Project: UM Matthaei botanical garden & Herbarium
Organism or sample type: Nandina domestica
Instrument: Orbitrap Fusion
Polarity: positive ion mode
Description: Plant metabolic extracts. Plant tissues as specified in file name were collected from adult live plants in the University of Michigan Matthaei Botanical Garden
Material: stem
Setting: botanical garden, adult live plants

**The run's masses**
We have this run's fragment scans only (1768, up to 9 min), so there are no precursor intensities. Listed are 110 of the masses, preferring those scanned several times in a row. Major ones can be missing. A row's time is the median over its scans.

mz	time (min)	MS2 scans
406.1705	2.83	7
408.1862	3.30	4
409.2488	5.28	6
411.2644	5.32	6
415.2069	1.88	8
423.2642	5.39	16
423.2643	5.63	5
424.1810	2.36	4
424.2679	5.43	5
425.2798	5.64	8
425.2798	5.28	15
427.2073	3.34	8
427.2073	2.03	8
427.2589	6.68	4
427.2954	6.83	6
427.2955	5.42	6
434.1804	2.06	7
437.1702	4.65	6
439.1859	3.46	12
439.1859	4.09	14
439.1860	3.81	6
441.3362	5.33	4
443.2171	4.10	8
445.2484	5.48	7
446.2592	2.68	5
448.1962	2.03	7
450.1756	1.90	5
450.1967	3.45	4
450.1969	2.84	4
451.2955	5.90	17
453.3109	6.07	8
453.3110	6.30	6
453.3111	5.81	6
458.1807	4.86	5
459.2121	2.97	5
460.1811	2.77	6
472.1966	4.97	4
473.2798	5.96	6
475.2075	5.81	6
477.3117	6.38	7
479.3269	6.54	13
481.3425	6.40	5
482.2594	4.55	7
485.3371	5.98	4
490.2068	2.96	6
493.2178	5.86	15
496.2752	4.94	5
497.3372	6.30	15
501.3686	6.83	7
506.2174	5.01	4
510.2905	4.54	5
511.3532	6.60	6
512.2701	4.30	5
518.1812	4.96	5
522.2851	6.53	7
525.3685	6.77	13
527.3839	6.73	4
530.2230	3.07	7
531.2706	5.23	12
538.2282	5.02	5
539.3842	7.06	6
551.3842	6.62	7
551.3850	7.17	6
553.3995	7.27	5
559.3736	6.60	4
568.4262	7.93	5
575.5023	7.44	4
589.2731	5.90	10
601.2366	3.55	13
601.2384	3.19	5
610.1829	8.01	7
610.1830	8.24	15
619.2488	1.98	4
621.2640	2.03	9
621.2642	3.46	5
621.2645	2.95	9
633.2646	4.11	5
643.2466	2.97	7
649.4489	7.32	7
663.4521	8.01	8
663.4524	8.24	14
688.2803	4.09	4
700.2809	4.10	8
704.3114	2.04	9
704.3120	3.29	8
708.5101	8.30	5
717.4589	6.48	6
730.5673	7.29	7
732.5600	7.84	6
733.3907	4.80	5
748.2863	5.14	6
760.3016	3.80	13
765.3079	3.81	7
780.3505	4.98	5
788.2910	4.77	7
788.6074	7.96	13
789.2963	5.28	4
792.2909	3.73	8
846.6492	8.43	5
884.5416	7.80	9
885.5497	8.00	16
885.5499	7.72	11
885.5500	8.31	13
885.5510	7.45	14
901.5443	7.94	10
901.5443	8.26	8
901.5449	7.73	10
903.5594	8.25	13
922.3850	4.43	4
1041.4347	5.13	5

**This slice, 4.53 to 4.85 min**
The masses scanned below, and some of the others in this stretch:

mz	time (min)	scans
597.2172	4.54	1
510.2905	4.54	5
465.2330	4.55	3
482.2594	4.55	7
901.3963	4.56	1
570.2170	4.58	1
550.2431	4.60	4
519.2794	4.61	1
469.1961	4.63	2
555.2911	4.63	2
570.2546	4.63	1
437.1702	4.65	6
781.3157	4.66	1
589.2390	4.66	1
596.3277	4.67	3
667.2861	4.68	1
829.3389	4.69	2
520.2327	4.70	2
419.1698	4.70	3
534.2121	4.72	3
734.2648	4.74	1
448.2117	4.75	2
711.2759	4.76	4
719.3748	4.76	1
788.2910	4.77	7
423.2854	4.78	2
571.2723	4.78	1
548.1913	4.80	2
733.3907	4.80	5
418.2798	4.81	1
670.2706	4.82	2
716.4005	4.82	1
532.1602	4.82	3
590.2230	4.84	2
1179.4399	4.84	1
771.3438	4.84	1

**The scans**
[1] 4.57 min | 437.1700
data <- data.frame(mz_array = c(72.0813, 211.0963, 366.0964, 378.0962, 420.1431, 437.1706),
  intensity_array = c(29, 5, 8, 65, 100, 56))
Best ion formula, uncertain: C24H25N2O6+. (p = 0.82).
Peaks: 72.0813: C4H10N+; 211.0963: C11H15O4+; 366.0964: C20H16NO6+; 378.0962: C21H16NO6+; 420.1431: C24H22NO6+; 437.1706: C24H25N2O6+ (precursor)

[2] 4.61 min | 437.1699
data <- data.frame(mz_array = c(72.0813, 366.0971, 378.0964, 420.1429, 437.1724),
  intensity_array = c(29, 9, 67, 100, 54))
Best ion formula, uncertain: C24H25N2O6+. (p = 0.82).
Peaks: 72.0813: C4H10N+; 366.0971: C20H16NO6+; 378.0964: C21H16NO6+; 420.1429: C24H22NO6+; 437.1724: C24H25N2O6+ (precursor)

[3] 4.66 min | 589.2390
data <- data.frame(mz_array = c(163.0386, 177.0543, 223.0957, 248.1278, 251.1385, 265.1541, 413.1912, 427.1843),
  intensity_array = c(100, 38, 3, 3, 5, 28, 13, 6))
Candidate ion formulas, none certain: C29H37N2O11+ 0.24. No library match.

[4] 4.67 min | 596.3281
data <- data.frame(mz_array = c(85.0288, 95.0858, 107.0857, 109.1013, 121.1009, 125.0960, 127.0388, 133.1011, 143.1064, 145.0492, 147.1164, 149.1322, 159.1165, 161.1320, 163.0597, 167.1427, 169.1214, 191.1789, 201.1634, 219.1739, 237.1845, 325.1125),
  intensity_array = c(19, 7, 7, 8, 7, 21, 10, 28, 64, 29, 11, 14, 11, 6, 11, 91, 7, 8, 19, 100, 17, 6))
C27H50NO13+; most likely C27H46O13 as [M+NH4]+. No structure assigned. (p = 0.98).
Peaks: 85.0288: C4H5O2+; 95.0858: C7H11+; 107.0857: C8H11+; 109.1013: C8H13+; 121.1009: C9H13+; 125.0960: C8H13O+; 127.0388: C6H7O3+; 133.1011: C10H13+; 143.1064: C8H15O2+; 145.0492: C6H9O4+; 147.1164: C11H15+; 149.1322: C11H17+; 159.1165: C12H15+; 161.1320: C12H17+; 163.0597: C6H11O5+; 167.1427: C11H19O+; 169.1214: C10H17O2+; 191.1789: C14H23+; 201.1634: C15H21+; 219.1739: C15H23O+; 237.1845: C15H25O2+; 325.1125: C12H21O10+

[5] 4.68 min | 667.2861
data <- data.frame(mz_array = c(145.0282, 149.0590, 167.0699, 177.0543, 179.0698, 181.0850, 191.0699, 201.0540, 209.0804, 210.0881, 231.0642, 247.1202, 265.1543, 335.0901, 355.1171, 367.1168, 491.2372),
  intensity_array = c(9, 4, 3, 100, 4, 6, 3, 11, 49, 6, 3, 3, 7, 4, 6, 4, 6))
Best ion formula, uncertain: C35H43N2O11+. (p = 0.75).
Peaks: 145.0282: C9H5O2+; 149.0590: C9H9O2+; 179.0698: C10H11O3+; 181.0850: C10H13O3+; 201.0540: C12H9O3+; 209.0804: C11H13O4+; 265.1543: C14H21N2O3+; 355.1171: C20H19O6+; 491.2372: C25H35N2O8+

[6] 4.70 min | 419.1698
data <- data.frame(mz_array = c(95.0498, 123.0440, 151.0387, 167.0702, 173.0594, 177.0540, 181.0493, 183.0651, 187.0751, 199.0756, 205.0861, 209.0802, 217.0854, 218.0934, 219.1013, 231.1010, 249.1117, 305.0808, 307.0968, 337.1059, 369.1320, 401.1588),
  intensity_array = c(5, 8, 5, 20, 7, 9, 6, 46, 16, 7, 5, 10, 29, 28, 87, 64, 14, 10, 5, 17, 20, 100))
C22H27O8+; most likely C22H26O8 as [M+H]+. No structure assigned. (p = 0.92).
Peaks: 95.0498: C6H7O+; 123.0440: C7H7O2+; 151.0387: C8H7O3+; 167.0702: C9H11O3+; 173.0594: C11H9O2+; 181.0493: C9H9O4+; 183.0651: C9H11O4+; 187.0751: C12H11O2+; 199.0756: C13H11O2+; 205.0861: C12H13O3+; 209.0802: C11H13O4+; 217.0854: C13H13O3+; 218.0934: C13H14O3+•; 219.1013: C13H15O3+; 231.1010: C14H15O3+; 249.1117: C14H17O4+; 305.0808: C19H13O4+; 307.0968: C19H15O4+; 337.1059: C20H17O5+; 369.1320: C21H21O6+; 401.1588: C22H25O7+

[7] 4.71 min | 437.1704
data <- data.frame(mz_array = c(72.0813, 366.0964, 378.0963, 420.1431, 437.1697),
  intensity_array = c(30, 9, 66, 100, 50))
Best ion formula, uncertain: C24H25N2O6+. (p = 0.82).
Peaks: 72.0813: C4H10N+; 366.0964: C20H16NO6+; 378.0963: C21H16NO6+; 420.1431: C24H22NO6+; 437.1697: C24H25N2O6+ (precursor)

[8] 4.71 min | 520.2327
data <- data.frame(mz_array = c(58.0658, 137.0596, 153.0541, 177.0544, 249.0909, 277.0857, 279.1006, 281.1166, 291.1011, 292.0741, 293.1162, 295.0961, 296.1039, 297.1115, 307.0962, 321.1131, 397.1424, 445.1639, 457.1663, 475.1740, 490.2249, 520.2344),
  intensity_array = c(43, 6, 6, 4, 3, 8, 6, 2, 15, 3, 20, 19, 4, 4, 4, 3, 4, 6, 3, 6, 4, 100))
Mass differences fit C2H7N to 475.1740. Fragments with one fitting formula: 153.0541 C8H9O3+. No formula scored well. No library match.

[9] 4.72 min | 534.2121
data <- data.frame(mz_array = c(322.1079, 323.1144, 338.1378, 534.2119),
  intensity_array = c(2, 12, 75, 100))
Best ion formula, uncertain: C30H32NO8+. (p = 0.63).
Peaks: 323.1144: C19H17NO4+•; 338.1378: C20H20NO4+; 534.2119: C30H32NO8+ (precursor)

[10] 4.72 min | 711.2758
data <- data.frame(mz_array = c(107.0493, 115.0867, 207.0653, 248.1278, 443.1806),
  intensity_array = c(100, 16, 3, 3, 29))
Fragments with one fitting formula: 115.0867 C5H11N2O+, 107.0493 C7H7O+. Candidate ion formulas, none certain: C36H43N2O13+ 0.16. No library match.

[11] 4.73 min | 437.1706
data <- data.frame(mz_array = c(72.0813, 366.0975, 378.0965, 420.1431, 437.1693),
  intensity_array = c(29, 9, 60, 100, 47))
Best ion formula, uncertain: C24H25N2O6+. (p = 0.82).
Peaks: 72.0813: C4H10N+; 366.0975: C20H16NO6+; 378.0965: C21H16NO6+; 420.1431: C24H22NO6+; 437.1693: C24H25N2O6+ (precursor)

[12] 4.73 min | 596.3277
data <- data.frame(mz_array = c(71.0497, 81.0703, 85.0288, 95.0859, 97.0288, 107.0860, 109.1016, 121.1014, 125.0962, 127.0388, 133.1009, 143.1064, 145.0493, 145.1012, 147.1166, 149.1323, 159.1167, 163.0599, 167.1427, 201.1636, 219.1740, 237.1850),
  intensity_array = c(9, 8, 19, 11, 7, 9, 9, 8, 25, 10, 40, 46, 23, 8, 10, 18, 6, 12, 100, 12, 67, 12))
C27H50NO13+; most likely C27H46O13 as [M+NH4]+. No structure assigned. (p = 0.98).
Peaks: 71.0497: C4H7O+; 81.0703: C6H9+; 85.0288: C4H5O2+; 95.0859: C7H11+; 97.0288: C5H5O2+; 107.0860: C8H11+; 109.1016: C8H13+; 121.1014: C9H13+; 125.0962: C8H13O+; 127.0388: C6H7O3+; 133.1009: C10H13+; 143.1064: C8H15O2+; 145.0493: C6H9O4+; 145.1012: C11H13+; 147.1166: C11H15+; 149.1323: C11H17+; 159.1167: C12H15+; 163.0599: C6H11O5+; 167.1427: C11H19O+; 201.1636: C15H21+; 219.1740: C15H23O+; 237.1850: C15H25O2+

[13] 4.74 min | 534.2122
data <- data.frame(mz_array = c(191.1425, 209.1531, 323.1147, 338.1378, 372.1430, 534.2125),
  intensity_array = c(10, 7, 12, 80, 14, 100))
Best ion formula, uncertain: C30H32NO8+. (p = 0.63).
Peaks: 191.1425: C13H19O+; 209.1531: C13H21O2+; 323.1147: C19H17NO4+•; 338.1378: C20H20NO4+; 372.1430: C20H22NO6+; 534.2125: C30H32NO8+ (precursor)

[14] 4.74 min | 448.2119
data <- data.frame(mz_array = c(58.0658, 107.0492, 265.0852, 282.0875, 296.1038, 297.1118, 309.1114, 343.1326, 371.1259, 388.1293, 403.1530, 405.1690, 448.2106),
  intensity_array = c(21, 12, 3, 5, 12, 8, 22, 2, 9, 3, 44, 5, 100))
Best ion formula, uncertain: C27H30NO5+. (p = 0.80).
Peaks: 58.0658: C3H8N+; 107.0492: C7H7O+; 265.0852: C17H13O3+; 282.0875: C17H14O4+•; 296.1038: C18H16O4+•; 297.1118: C18H17O4+; 309.1114: C19H17O4+; 343.1326: C23H19O3+; 403.1530: C25H23O5+; 405.1690: C25H25O5+; 448.2106: C27H30NO5+ (precursor)

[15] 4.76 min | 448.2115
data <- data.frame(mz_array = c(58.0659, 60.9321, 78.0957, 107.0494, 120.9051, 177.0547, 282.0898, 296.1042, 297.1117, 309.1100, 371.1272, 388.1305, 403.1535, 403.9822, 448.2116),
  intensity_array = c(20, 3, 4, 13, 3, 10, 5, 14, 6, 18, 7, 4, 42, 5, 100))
Best ion formula, uncertain: C27H30NO5+. (p = 0.80).
Peaks: 58.0659: C3H8N+; 107.0494: C7H7O+; 296.1042: C18H16O4+•; 297.1117: C18H17O4+; 371.1272: C24H19O4+; 388.1305: C24H20O5+•; 403.1535: C25H23O5+; 448.2116: C27H30NO5+ (precursor)

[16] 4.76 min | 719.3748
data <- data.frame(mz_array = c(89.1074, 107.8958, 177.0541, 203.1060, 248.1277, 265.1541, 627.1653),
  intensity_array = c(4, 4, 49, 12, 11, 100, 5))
Candidate ion formulas, none certain: C37H55N2O12+ 0.22. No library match.

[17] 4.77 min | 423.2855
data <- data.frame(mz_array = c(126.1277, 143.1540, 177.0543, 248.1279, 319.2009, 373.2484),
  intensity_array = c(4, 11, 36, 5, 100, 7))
Candidate ion formulas, none certain: C23H39N2O5+ 0.86. If right, neutral C23H38N2O5, [M+H]+. If C23H39N2O5+: peaks explained: 373.2484 C22H33N2O3+, 319.2009 C18H27N2O3+, 248.1279 C14H18NO3+, 143.1540 C8H19N2+, 126.1277 C8H16N+. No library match.

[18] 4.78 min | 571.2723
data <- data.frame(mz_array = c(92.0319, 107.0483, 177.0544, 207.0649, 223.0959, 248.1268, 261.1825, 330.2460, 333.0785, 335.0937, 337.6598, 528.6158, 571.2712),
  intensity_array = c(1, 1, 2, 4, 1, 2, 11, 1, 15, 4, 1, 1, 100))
C26H44NaO12+; most likely C26H44O12 as [M+Na]+. No structure assigned. (p = 0.93).
Peaks: 107.0483: C7H7O+; 207.0649: C11H11O4+; 223.0959: C12H15O4+; 261.1825: C15H26NaO2+; 333.0785: C11H18NaO10+; 335.0937: C11H20NaO10+; 571.2712: C26H44NaO12+ (precursor)

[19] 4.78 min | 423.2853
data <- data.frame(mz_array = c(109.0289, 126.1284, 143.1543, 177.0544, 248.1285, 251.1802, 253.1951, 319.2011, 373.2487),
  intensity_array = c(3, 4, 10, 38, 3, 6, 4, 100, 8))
Candidate ion formulas, none certain: C23H39N2O5+ 0.88. If right, neutral C23H38N2O5, [M+H]+. If C23H39N2O5+: assigned ions: 373.2487 C22H33N2O3+, 319.2011 C18H27N2O3+, 143.1543 C8H19N2+. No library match.

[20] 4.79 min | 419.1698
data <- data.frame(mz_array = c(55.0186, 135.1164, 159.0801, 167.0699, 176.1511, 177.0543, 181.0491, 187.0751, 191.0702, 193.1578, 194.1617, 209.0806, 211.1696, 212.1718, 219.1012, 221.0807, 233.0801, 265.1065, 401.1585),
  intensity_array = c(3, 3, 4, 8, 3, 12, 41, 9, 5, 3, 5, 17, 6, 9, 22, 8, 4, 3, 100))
C22H27O8+; most likely C22H26O8 as [M+H]+. No structure assigned. (p = 0.89).
Structure candidates for C22H26O8 [M+H]+, most likely first: syringaresinol, COc1cc(C2OCC3C(c4cc(OC)c(O)c(OC)c4)OCC23)cc(OC)c1O, p=0.08; COc1cc(C(=O)C2COC(c3cc(OC)c(O)c(OC)c3)C2C)cc(OC)c1O (in silico), p=0.04; something else, p=0.88
Peaks: 167.0699: C9H11O3+; 181.0491: C9H9O4+; 187.0751: C12H11O2+; 191.0702: C11H11O3+; 209.0806: C11H13O4+; 219.1012: C13H15O3+; 221.0807: C12H13O4+; 401.1585: C22H25O7+

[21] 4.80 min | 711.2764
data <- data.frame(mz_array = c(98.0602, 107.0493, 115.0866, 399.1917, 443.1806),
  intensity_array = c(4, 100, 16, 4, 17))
Fragments with one fitting formula: 115.0866 C5H11N2O+, 107.0493 C7H7O+. Candidate ion formulas, none certain: C36H43N2O13+ 0.11. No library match.

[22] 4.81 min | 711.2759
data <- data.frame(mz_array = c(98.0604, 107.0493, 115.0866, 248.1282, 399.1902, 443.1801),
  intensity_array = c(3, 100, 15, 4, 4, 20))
Best ion formula, uncertain: C36H43N2O13+. (p = 0.68).
Peaks: 107.0493: C7H7O+; 115.0866: C5H11N2O+; 399.1902: C22H27N2O5+; 443.1801: C23H27N2O7+

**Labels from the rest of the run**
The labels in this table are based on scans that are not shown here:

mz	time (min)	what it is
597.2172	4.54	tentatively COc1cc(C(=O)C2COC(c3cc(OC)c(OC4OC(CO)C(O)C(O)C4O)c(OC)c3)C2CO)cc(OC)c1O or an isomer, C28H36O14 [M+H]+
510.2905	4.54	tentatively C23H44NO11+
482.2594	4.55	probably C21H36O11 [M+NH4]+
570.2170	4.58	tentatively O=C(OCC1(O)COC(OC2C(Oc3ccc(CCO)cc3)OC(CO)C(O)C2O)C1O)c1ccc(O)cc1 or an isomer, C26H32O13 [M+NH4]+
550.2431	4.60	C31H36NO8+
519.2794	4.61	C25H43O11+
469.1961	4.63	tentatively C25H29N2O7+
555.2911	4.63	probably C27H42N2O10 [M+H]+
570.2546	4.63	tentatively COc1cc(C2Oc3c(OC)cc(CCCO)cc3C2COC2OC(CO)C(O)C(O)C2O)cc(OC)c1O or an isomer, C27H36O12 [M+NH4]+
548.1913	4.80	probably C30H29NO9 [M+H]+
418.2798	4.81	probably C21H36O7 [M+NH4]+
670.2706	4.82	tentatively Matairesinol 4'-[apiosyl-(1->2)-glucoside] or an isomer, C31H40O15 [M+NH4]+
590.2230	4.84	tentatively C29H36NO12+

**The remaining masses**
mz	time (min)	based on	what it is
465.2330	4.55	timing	probably [M+H]+ of the molecule that gives 482.2594 (C21H36O11)
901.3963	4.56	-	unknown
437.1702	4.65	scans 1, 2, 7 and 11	tentatively C24H25N2O6+
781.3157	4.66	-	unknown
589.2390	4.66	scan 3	unknown
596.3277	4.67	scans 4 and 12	probably C27H46O13 [M+NH4]+
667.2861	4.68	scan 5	tentatively C35H43N2O11+
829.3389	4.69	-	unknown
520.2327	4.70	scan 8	unknown
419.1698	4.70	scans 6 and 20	probably C22H26O8 [M+H]+
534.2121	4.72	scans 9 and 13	tentatively C30H32NO8+
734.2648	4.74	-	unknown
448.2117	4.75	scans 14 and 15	tentatively C27H30NO5+
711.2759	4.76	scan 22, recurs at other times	tentatively C36H43N2O13+ (perhaps background, or a peak's tail)
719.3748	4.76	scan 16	unknown
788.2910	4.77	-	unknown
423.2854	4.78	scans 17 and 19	unknown
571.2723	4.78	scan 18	probably C26H44O12 [M+Na]+
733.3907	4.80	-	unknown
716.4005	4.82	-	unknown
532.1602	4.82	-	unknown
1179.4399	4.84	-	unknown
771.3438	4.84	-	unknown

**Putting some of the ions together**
- At 4.55 min, 2 masses probably come from one molecule, C21H36O11: 482.2594 [M+NH4]+ and 465.2330 [M+H]+.